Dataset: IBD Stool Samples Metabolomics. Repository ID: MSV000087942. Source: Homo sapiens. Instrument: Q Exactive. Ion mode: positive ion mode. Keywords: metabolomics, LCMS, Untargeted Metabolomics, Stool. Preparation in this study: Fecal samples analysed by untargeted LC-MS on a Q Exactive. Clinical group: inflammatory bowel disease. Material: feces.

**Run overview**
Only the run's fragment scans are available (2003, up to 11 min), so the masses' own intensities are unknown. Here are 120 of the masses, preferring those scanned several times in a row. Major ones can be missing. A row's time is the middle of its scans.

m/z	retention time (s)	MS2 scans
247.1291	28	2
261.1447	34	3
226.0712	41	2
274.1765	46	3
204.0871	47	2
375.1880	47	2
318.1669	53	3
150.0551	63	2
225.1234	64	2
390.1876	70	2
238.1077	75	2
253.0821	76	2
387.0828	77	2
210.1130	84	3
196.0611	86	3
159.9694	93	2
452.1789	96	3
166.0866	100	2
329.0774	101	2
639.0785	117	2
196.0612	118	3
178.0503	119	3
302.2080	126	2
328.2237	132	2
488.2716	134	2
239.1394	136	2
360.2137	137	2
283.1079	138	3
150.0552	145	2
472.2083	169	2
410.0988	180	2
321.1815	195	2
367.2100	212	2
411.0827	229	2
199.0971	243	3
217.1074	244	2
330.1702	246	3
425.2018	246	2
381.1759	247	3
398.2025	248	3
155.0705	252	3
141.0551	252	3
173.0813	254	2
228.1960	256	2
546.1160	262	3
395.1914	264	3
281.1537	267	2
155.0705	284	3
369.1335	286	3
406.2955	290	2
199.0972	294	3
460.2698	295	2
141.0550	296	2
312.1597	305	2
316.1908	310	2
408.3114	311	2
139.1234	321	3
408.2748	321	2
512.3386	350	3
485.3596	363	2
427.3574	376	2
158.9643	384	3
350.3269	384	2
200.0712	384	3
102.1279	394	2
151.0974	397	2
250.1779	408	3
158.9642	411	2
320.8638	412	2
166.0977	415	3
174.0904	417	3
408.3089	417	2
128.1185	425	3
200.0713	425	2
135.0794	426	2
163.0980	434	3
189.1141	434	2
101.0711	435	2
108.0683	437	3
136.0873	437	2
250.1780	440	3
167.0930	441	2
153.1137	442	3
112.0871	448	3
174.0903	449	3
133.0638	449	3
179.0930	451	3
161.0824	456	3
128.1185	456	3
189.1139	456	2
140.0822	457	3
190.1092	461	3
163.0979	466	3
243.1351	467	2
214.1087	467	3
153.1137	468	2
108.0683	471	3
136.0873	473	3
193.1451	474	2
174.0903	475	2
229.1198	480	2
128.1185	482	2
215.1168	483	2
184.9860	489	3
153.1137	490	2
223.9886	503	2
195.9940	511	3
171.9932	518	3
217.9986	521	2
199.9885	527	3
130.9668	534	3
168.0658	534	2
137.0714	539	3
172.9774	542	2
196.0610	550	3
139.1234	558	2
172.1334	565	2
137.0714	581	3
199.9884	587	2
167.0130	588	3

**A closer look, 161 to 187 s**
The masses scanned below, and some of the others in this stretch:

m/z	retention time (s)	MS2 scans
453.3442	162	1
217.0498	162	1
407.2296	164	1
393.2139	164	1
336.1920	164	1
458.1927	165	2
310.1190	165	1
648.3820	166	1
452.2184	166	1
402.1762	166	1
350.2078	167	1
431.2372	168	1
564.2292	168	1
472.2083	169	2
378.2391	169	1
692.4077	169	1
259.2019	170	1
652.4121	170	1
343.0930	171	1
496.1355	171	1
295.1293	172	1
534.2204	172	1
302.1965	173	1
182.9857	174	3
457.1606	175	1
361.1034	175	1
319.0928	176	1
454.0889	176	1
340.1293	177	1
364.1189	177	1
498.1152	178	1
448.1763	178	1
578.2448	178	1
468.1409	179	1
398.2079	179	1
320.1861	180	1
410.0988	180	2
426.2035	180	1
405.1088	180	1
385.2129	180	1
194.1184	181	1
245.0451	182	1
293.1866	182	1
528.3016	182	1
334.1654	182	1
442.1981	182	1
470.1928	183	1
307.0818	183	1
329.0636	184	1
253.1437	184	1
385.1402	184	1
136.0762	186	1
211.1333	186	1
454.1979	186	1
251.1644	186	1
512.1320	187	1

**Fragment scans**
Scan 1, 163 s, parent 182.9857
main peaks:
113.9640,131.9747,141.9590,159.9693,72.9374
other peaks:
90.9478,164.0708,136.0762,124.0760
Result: Reads as inorganic or metal-containing ion.

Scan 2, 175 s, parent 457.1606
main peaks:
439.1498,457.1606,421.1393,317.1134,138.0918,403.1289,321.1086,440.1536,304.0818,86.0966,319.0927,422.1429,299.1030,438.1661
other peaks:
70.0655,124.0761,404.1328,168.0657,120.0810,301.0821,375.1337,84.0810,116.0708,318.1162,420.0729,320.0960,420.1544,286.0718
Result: C23H25N2O8+ fits the precursor's mass; [M+H]+ of C23H24N2O8. Structure not assigned.
Peak formulas, by exact mass:
m/z 457.1606 precursor
m/z 439.1498 C23H23N2O7+ loss of H2O
m/z 421.1393 C23H21N2O6+ loss of 2 H2O
m/z 403.1289 C23H19N2O5+ loss of 3 H2O
m/z 375.1337 C22H19N2O4+
m/z 321.1086 C15H17N2O6+ loss of C8H8O2
m/z 319.0927 C15H15N2O6+ loss of C8H10O2
m/z 317.1134 C16H17N2O5+ loss of C7H8O3
m/z 304.0818 C15H14NO6+ loss of C8H11NO2
m/z 301.0821 C15H13N2O5+ loss of C8H12O3
m/z 299.1030 C16H15N2O4+ loss of C7H10O4
m/z 286.0718 C15H12NO5+ loss of C8H13NO3
m/z 168.0657 C8H10NO3+
m/z 138.0918 C8H12NO+
m/z 124.0761 C7H10NO+
m/z 120.0810 C8H10N+
m/z 116.0708 C5H10NO2+
m/z 86.0966 C5H12N+
m/z 84.0810 C5H10N+
m/z 70.0655 C4H8N+

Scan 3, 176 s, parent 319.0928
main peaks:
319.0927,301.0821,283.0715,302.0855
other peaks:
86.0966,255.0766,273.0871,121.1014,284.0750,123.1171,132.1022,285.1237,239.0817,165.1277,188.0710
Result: Ion formula C15H15N2O6+; adduct and structure open.
Peak formulas, by exact mass:
m/z 319.0927 precursor
m/z 301.0821 C15H13N2O5+ loss of H2O
m/z 283.0715 C15H11N2O4+ loss of 2 H2O
m/z 273.0871 C14H13N2O4+ loss of CH2O2
m/z 255.0766 C14H11N2O3+ loss of CH2O2 + H2O

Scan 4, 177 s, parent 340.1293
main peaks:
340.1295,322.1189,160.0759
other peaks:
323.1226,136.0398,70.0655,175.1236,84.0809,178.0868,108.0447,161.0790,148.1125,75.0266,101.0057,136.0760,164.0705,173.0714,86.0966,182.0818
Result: Ion formula C18H18N3O4+; adduct and structure open.
Peak formulas, by exact mass:
m/z 340.1295 precursor
m/z 322.1189 C18H16N3O3+ loss of H2O
m/z 178.0868 C10H12NO2+ loss of C8H6N2O2
m/z 160.0759 C10H10NO+ loss of C8H8N2O3
m/z 148.1125 C10H14N+ loss of C8H4N2O4
m/z 136.0398 C7H6NO2+
m/z 108.0447 C6H6NO+
m/z 84.0809 C5H10N+
m/z 70.0655 C4H8N+

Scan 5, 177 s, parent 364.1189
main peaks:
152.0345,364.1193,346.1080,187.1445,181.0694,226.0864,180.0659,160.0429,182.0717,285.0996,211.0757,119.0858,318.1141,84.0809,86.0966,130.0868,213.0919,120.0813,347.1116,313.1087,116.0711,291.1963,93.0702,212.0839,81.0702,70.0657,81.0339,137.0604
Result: Mass differences fit H2O to 346.1080, CH2O2 to 318.1141. Small ions: 137.0604 C8H9O2+, 130.0868 C6H12NO2+, 120.0813 C8H10N+, 119.0858 C9H11+, 116.0711 C5H10NO2+, 93.0702 C7H9+, 86.0966 C5H12N+, 84.0809 C5H10N+, 81.0702 C6H9+, 81.0339 C5H5O+, 70.0657 C4H8N+. Commonly read as 120.0813 (phenylalanine immonium), 86.0966 (leucine or isoleucine immonium), 84.0809 (lysine or pipecolate immonium), though other structures fit.

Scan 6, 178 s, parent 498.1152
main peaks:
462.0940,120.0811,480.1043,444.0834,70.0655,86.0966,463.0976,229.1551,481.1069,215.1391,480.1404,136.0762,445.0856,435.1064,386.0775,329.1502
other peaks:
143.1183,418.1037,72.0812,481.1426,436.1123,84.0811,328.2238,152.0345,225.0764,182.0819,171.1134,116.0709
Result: Candidate ion formulas, none certain: C21H22ClN5NaO6+, score 0.09. Mass differences fit H2O to 480.1043, 2 H2O to 462.0940, 3 H2O to 444.0834. Small ions: 171.1134 C8H15N2O2+, 143.1183 C7H15N2O+, 136.0762 C8H10NO+, 120.0811 C8H10N+, 116.0709 C5H10NO2+, 86.0966 C5H12N+, 84.0811 C5H10N+, 72.0812 C4H10N+, 70.0655 C4H8N+. Commonly read as 136.0762 (tyrosine immonium), 120.0811 (phenylalanine immonium), 86.0966 (leucine or isoleucine immonium), though other structures fit.

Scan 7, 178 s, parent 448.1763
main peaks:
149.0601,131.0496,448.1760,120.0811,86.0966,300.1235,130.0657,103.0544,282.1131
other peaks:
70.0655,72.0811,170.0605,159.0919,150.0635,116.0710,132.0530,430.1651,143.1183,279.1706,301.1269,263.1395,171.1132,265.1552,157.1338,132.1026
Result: Ion formula probably C26H26NO6+.
Peak formulas, by exact mass:
m/z 448.1760 precursor
m/z 430.1651 C26H24NO5+ loss of H2O
m/z 300.1235 C17H18NO4+ loss of C9H8O2
m/z 282.1131 C17H16NO3+ loss of C9H10O3
m/z 170.0605 C11H8NO+
m/z 149.0601 C9H9O2+
m/z 131.0496 C9H7O+
m/z 130.0657 C9H8N+
m/z 120.0811 C8H10N+
m/z 116.0710 C5H10NO2+
m/z 103.0544 C8H7+
m/z 86.0966 C5H12N+
m/z 72.0811 C4H10N+
m/z 70.0655 C4H8N+

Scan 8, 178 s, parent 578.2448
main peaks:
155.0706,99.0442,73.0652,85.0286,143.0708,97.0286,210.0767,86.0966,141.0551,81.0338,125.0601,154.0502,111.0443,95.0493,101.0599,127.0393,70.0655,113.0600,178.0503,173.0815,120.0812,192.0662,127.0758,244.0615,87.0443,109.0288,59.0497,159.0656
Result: Ion formula probably C25H40NO14+.
Peak formulas, by exact mass:
m/z 244.0615 C13H10NO4+
m/z 210.0767 C10H12NO4+
m/z 192.0662 C10H10NO3+
m/z 178.0503 C9H8NO3+
m/z 173.0815 C8H13O4+
m/z 159.0656 C7H11O4+
m/z 155.0706 C8H11O3+
m/z 154.0502 C7H8NO3+
m/z 143.0708 C7H11O3+
m/z 141.0551 C7H9O3+
m/z 127.0758 C7H11O2+
m/z 127.0393 C6H7O3+
m/z 125.0601 C7H9O2+
m/z 120.0812 C8H10N+
m/z 113.0600 C6H9O2+
m/z 111.0443 C6H7O2+
m/z 109.0288 C6H5O2+
m/z 101.0599 C5H9O2+
m/z 99.0442 C5H7O2+
m/z 97.0286 C5H5O2+
m/z 95.0493 C6H7O+
m/z 87.0443 C4H7O2+
m/z 86.0966 C5H12N+
m/z 85.0286 C4H5O2+
m/z 81.0338 C5H5O+
m/z 73.0652 C4H9O+
m/z 70.0655 C4H8N+
m/z 59.0497 C3H7O+

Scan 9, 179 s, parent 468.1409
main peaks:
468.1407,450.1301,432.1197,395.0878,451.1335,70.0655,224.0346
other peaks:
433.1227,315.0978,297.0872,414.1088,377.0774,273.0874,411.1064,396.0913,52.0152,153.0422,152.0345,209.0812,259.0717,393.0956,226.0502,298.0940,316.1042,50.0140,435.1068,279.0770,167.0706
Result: Formula C23H21N3O8 ([M+H]+), rings plus double bonds: 15. No structure assigned.
Peak formulas, by exact mass:
m/z 468.1407 precursor
m/z 450.1301 C23H20N3O7+ loss of H2O
m/z 432.1197 C23H18N3O6+ loss of 2 H2O
m/z 414.1088 C23H16N3O5+ loss of 3 H2O
m/z 395.0878 C20H15N2O7+ loss of C3H7NO
m/z 377.0774 C20H13N2O6+ loss of C3H9NO2
m/z 315.0978 C16H15N2O5+ loss of C7H7NO3
m/z 297.0872 C16H13N2O4+ loss of C7H9NO4
m/z 279.0770 C16H11N2O3+ loss of C7H11NO5
m/z 273.0874 C14H13N2O4+ loss of C9H9NO4
m/z 259.0717 C13H11N2O4+
m/z 226.0502 C13H8NO3+
m/z 209.0812 C11H13O4+
m/z 167.0706 C9H11O3+
m/z 152.0345 C7H6NO3+
m/z 70.0655 C4H8N+

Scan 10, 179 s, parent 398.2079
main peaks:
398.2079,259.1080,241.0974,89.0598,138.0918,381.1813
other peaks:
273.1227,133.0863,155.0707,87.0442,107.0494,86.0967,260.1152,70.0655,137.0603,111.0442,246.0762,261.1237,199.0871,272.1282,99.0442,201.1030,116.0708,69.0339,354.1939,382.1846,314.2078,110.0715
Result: Ion C22H28N3O4+, likely [M+H]+ of C22H27N3O4; structure open.
Peak formulas, by exact mass:
m/z 398.2079 precursor
m/z 381.1813 C22H25N2O4+ loss of NH3
m/z 354.1939 C21H26N2O3+•
m/z 272.1282 C16H18NO3+ loss of C6H10N2O
m/z 261.1237 C14H17N2O3+ loss of C8H11NO
m/z 260.1152 C14H16N2O3+•
m/z 259.1080 C14H15N2O3+ loss of C8H13NO
m/z 246.0762 C13H12NO4+ loss of C9H16N2
m/z 241.0974 C14H13N2O2+ loss of C8H15NO2
m/z 201.1030 C12H13N2O+ loss of C10H15NO3
m/z 199.0871 C12H11N2O+ loss of C10H17NO3
m/z 155.0707 C8H11O3+
m/z 138.0918 C8H12NO+
m/z 137.0603 C8H9O2+
m/z 116.0708 C5H10NO2+
m/z 111.0442 C6H7O2+
m/z 110.0715 C5H8N3+
m/z 107.0494 C7H7O+
m/z 99.0442 C5H7O2+
m/z 87.0442 C4H7O2+
m/z 86.0967 C5H12N+
m/z 70.0655 C4H8N+
m/z 69.0339 C4H5O+

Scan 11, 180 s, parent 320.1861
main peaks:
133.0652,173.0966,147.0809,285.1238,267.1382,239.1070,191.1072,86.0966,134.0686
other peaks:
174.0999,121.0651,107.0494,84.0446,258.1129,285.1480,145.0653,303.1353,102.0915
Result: Ion C18H26NO4+, likely [M+NH4]+ of C18H22O4; structure open.
Peak formulas, by exact mass:
m/z 267.1382 C18H19O2+ loss of 2 H2O + NH3
m/z 258.1129 C15H16NO3+
m/z 239.1070 C16H15O2+
m/z 191.1072 C12H15O2+ loss of C6H11NO2
m/z 173.0966 C12H13O+ loss of C6H13NO3
m/z 147.0809 C10H11O+ loss of C8H15NO3
m/z 133.0652 C9H9O+ loss of C9H17NO3
m/z 121.0651 C8H9O+ loss of C10H17NO3
m/z 107.0494 C7H7O+

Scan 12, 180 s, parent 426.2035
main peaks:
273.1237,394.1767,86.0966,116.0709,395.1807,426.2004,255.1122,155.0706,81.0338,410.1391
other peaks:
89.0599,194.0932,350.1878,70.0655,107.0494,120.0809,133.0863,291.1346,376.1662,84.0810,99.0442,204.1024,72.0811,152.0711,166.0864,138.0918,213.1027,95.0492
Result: Ion C23H28N3O5+, likely [M+H]+ of C23H27N3O5; structure open. This scan alone may not settle the call.
Peak formulas, by exact mass:
m/z 426.2004 precursor
m/z 394.1767 C22H24N3O4+ loss of CH4O
m/z 376.1662 C22H22N3O3+
m/z 350.1878 C21H24N3O2+ loss of C2H4O3
m/z 291.1346 C15H19N2O4+ loss of C8H9NO
m/z 273.1237 C15H17N2O3+ loss of C8H11NO2
m/z 213.1027 C13H13N2O+
m/z 204.1024 C12H14NO2+
m/z 194.0932 C9H12N3O2+
m/z 166.0864 C9H12NO2+
m/z 155.0706 C8H11O3+
m/z 152.0711 C8H10NO2+
m/z 138.0918 C8H12NO+
m/z 120.0809 C8H10N+
m/z 116.0709 C5H10NO2+
m/z 107.0494 C7H7O+
m/z 99.0442 C5H7O2+
m/z 95.0492 C6H7O+
m/z 86.0966 C5H12N+
m/z 84.0810 C5H10N+
m/z 81.0338 C5H5O+
m/z 72.0811 C4H10N+
m/z 70.0655 C4H8N+

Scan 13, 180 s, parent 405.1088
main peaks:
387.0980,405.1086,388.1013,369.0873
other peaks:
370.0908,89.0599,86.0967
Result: Ion C22H17N2O6+, likely [M+H]+ of C22H16N2O6; structure open.
Peak formulas, by exact mass:
m/z 405.1086 precursor
m/z 387.0980 C22H15N2O5+ loss of H2O
m/z 369.0873 C22H13N2O4+ loss of 2 H2O

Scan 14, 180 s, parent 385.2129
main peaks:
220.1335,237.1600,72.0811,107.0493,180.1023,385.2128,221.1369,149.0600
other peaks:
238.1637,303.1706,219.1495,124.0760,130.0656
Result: Ion formula C22H29N2O4+; adduct and structure open.
Peak formulas, by exact mass:
m/z 385.2128 precursor
m/z 303.1706 C17H23N2O3+ loss of C5H6O
m/z 237.1600 C13H21N2O2+ loss of C9H8O2
m/z 220.1335 C13H18NO2+ loss of C9H11NO2
m/z 219.1495 C13H19N2O+ loss of C9H10O3
m/z 180.1023 C10H14NO2+
m/z 149.0600 C9H9O2+
m/z 107.0493 C7H7O+
m/z 72.0811 C4H10N+

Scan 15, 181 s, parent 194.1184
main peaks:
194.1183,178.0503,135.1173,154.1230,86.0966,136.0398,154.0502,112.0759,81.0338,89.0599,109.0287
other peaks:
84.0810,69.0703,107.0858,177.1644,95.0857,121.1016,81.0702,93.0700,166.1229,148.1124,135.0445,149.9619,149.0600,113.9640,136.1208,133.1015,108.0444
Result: Ion C11H16NO2+, likely [M+H]+ of C11H15NO2; structure open.
Peak formulas, by exact mass:
m/z 194.1183 precursor
m/z 166.1229 C10H16NO+ loss of CO
m/z 149.0600 C9H9O2+ loss of C2H7N
m/z 148.1124 C10H14N+ loss of CH2O2
m/z 136.0398 C7H6NO2+ loss of C4H10
m/z 135.1173 C10H15+ loss of CHNO2
m/z 135.0445 C8H7O2+ loss of C3H9N
m/z 133.1015 C10H13+ loss of CH3NO2
m/z 121.1016 C9H13+ loss of C2H3NO2
m/z 112.0759 C6H10NO+ loss of C5H6O
m/z 109.0287 C6H5O2+ loss of C5H11N
m/z 108.0444 C6H6NO+ loss of C5H10O
m/z 107.0858 C8H11+ loss of C3H5NO2
m/z 95.0857 C7H11+ loss of C4H5NO2
m/z 93.0700 C7H9+ loss of C4H7NO2
m/z 86.0966 C5H12N+ loss of C6H4O2
m/z 84.0810 C5H10N+ loss of C6H6O2
m/z 81.0702 C6H9+ loss of C5H7NO2
m/z 81.0338 C5H5O+ loss of C6H11NO
m/z 69.0703 C5H9+ loss of C6H7NO2

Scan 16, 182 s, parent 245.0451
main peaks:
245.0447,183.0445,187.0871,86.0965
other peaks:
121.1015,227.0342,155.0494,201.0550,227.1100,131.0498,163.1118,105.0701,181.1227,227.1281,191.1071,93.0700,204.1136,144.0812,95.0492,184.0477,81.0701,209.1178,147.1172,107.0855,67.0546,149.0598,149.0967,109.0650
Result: Mass differences fit H2O to 227.0342, CO2 to 201.0550.

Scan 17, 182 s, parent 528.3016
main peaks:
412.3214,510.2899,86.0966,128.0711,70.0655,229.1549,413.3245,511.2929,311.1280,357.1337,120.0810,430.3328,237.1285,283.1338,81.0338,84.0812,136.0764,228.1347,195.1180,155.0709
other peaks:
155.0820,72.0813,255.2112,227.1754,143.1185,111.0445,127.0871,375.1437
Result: Ion formula probably C27H46NO7S+.
Peak formulas, by exact mass:
m/z 510.2899 C27H44NO6S+ loss of H2O
m/z 430.3328 C27H44NO3+ loss of H2O4S
m/z 283.1338 C18H19O3+
m/z 255.2112 C19H27+
m/z 237.1285 C17H17O+
m/z 195.1180 C15H15+
m/z 155.0709 C8H11O3+
m/z 136.0764 C8H10NO+
m/z 128.0711 C6H10NO2+
m/z 120.0810 C8H10N+
m/z 111.0445 C6H7O2+
m/z 86.0966 C5H12N+
m/z 84.0812 C5H10N+
m/z 81.0338 C5H5O+
m/z 72.0813 C4H10N+
m/z 70.0655 C4H8N+

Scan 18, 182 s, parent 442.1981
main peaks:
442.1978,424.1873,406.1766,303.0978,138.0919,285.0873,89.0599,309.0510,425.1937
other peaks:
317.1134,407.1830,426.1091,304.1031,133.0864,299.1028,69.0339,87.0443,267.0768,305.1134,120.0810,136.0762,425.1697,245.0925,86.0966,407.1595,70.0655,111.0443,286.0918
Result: Ion C23H28N3O6+, likely [M+H]+ of C23H27N3O6; structure open.
Peak formulas, by exact mass:
m/z 442.1978 precursor
m/z 424.1873 C23H26N3O5+ loss of H2O
m/z 406.1766 C23H24N3O4+ loss of 2 H2O
m/z 317.1134 C16H17N2O5+ loss of C7H11NO
m/z 305.1134 C15H17N2O5+ loss of C8H11NO
m/z 303.0978 C15H15N2O5+ loss of C8H13NO
m/z 299.1028 C16H15N2O4+ loss of C7H13NO2
m/z 285.0873 C15H13N2O4+ loss of C8H15NO2
m/z 267.0768 C15H11N2O3+ loss of C8H17NO3
m/z 245.0925 C13H13N2O3+ loss of C10H15NO3
m/z 138.0919 C8H12NO+
m/z 136.0762 C8H10NO+
m/z 120.0810 C8H10N+
m/z 111.0443 C6H7O2+
m/z 87.0443 C4H7O2+
m/z 86.0966 C5H12N+
m/z 70.0655 C4H8N+
m/z 69.0339 C4H5O+

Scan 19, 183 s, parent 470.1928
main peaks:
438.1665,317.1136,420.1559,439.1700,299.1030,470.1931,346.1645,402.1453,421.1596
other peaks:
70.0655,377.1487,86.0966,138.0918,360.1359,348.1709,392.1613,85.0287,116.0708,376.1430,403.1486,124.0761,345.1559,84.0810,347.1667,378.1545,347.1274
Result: Ion C24H28N3O7+, likely [M+H]+ of C24H27N3O7; structure open.
Peak formulas, by exact mass:
m/z 470.1931 precursor
m/z 438.1665 C23H24N3O6+ loss of CH4O
m/z 420.1559 C23H22N3O5+
m/z 402.1453 C23H20N3O4+
m/z 360.1359 C21H18N3O3+
m/z 317.1136 C16H17N2O5+ loss of C8H11NO2
m/z 299.1030 C16H15N2O4+ loss of C8H13NO3
m/z 138.0918 C8H12NO+
m/z 86.0966 C5H12N+
m/z 70.0655 C4H8N+

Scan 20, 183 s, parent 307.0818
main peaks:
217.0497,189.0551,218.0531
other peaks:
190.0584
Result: Ion formula probably C15H15O7+.
Peak formulas, by exact mass:
m/z 217.0497 C12H9O4+ loss of C3H6O3
m/z 189.0551 C11H9O3+ loss of C4H6O4

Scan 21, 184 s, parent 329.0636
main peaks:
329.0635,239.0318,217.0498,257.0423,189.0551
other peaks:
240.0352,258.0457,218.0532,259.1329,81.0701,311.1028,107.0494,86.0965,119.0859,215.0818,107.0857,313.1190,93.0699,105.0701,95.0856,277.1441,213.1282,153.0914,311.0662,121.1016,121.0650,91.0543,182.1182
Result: Ion formula probably C15H14NaO7+.
Peak formulas, by exact mass:
m/z 329.0635 precursor
m/z 257.0423 C12H10NaO5+ loss of C3H4O2
m/z 239.0318 C12H8NaO4+ loss of C3H6O3
m/z 217.0498 C12H9O4+ loss of C3H5NaO3
m/z 189.0551 C11H9O3+ loss of C4H5NaO4
m/z 121.0650 C8H9O+
m/z 119.0859 C9H11+
m/z 107.0857 C8H11+
m/z 107.0494 C7H7O+
m/z 105.0701 C8H9+
m/z 95.0856 C7H11+
m/z 93.0699 C7H9+
m/z 91.0543 C7H7+
m/z 81.0701 C6H9+

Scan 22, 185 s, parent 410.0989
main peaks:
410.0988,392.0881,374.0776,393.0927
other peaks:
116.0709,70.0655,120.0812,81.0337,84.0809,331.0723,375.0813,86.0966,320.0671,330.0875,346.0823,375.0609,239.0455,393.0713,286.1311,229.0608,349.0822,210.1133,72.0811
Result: Ion C20H16N3O7+, likely [M+H]+ of C20H15N3O7; structure open.
Peak formulas, by exact mass:
m/z 410.0988 precursor
m/z 392.0881 C20H14N3O6+ loss of H2O
m/z 375.0609 C20H11N2O6+ loss of H2O + NH3
m/z 374.0776 C20H12N3O5+ loss of 2 H2O
m/z 346.0823 C19H12N3O4+ loss of CH2O2 + H2O
m/z 331.0723 C19H11N2O4+ loss of CH5NO3
m/z 330.0875 C19H12N3O3+ loss of CH4O4
m/z 320.0671 C17H10N3O4+ loss of C3H6O3
m/z 239.0455 C13H7N2O3+ loss of C7H9NO4
m/z 229.0608 C12H9N2O3+ loss of C8H7NO4
m/z 120.0812 C8H10N+
m/z 81.0337 C5H5O+
m/z 70.0655 C4H8N+

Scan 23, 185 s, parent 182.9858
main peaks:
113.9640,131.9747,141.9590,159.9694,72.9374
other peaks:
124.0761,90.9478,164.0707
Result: Reads as inorganic or metal-containing ion.

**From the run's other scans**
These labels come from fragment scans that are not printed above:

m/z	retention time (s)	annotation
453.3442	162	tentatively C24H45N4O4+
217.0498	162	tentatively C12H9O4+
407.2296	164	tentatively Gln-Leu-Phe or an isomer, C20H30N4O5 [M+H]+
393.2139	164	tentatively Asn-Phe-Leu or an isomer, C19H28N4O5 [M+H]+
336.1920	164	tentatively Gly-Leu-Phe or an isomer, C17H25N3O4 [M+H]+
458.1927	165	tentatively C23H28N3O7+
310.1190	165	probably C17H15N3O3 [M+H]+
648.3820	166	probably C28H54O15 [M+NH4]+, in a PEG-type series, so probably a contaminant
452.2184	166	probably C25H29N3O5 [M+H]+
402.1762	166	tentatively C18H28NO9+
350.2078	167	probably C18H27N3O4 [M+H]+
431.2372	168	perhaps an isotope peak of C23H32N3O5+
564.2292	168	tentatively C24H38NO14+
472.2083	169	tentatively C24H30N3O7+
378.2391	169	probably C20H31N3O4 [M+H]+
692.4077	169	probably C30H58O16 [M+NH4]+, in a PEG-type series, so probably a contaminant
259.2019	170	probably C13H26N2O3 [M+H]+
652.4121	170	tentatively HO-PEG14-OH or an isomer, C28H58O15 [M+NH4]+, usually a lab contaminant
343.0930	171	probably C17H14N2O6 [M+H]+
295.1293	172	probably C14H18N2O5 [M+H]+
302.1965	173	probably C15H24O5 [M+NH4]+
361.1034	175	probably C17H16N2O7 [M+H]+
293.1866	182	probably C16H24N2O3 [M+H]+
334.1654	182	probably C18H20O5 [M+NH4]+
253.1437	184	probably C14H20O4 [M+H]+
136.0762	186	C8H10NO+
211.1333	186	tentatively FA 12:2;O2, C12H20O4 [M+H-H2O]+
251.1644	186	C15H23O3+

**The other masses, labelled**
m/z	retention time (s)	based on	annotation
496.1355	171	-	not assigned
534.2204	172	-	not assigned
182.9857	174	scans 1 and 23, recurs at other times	probably an inorganic or metal-containing ion (perhaps background, or a peak's tail)
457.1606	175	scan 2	probably C23H24N2O8 [M+H]+
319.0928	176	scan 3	C15H15N2O6+
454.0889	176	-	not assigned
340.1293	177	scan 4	C18H18N3O4+
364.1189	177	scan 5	not assigned
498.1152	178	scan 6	not assigned
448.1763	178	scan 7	tentatively C26H26NO6+
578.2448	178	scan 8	tentatively C25H40NO14+
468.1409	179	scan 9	probably C23H21N3O8 [M+H]+
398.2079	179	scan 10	probably C22H27N3O4 [M+H]+
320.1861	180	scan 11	probably C18H22O4 [M+NH4]+
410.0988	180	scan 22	probably C20H15N3O7 [M+H]+
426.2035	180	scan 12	probably C23H27N3O5 [M+H]+
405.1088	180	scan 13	probably C22H16N2O6 [M+H]+
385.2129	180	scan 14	C22H29N2O4+
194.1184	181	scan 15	probably C11H15NO2 [M+H]+
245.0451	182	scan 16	not assigned
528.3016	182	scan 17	tentatively C27H46NO7S+
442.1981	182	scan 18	probably C23H27N3O6 [M+H]+
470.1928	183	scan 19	probably C24H27N3O7 [M+H]+
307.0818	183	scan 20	tentatively C15H15O7+
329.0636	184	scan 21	tentatively C15H14NaO7+
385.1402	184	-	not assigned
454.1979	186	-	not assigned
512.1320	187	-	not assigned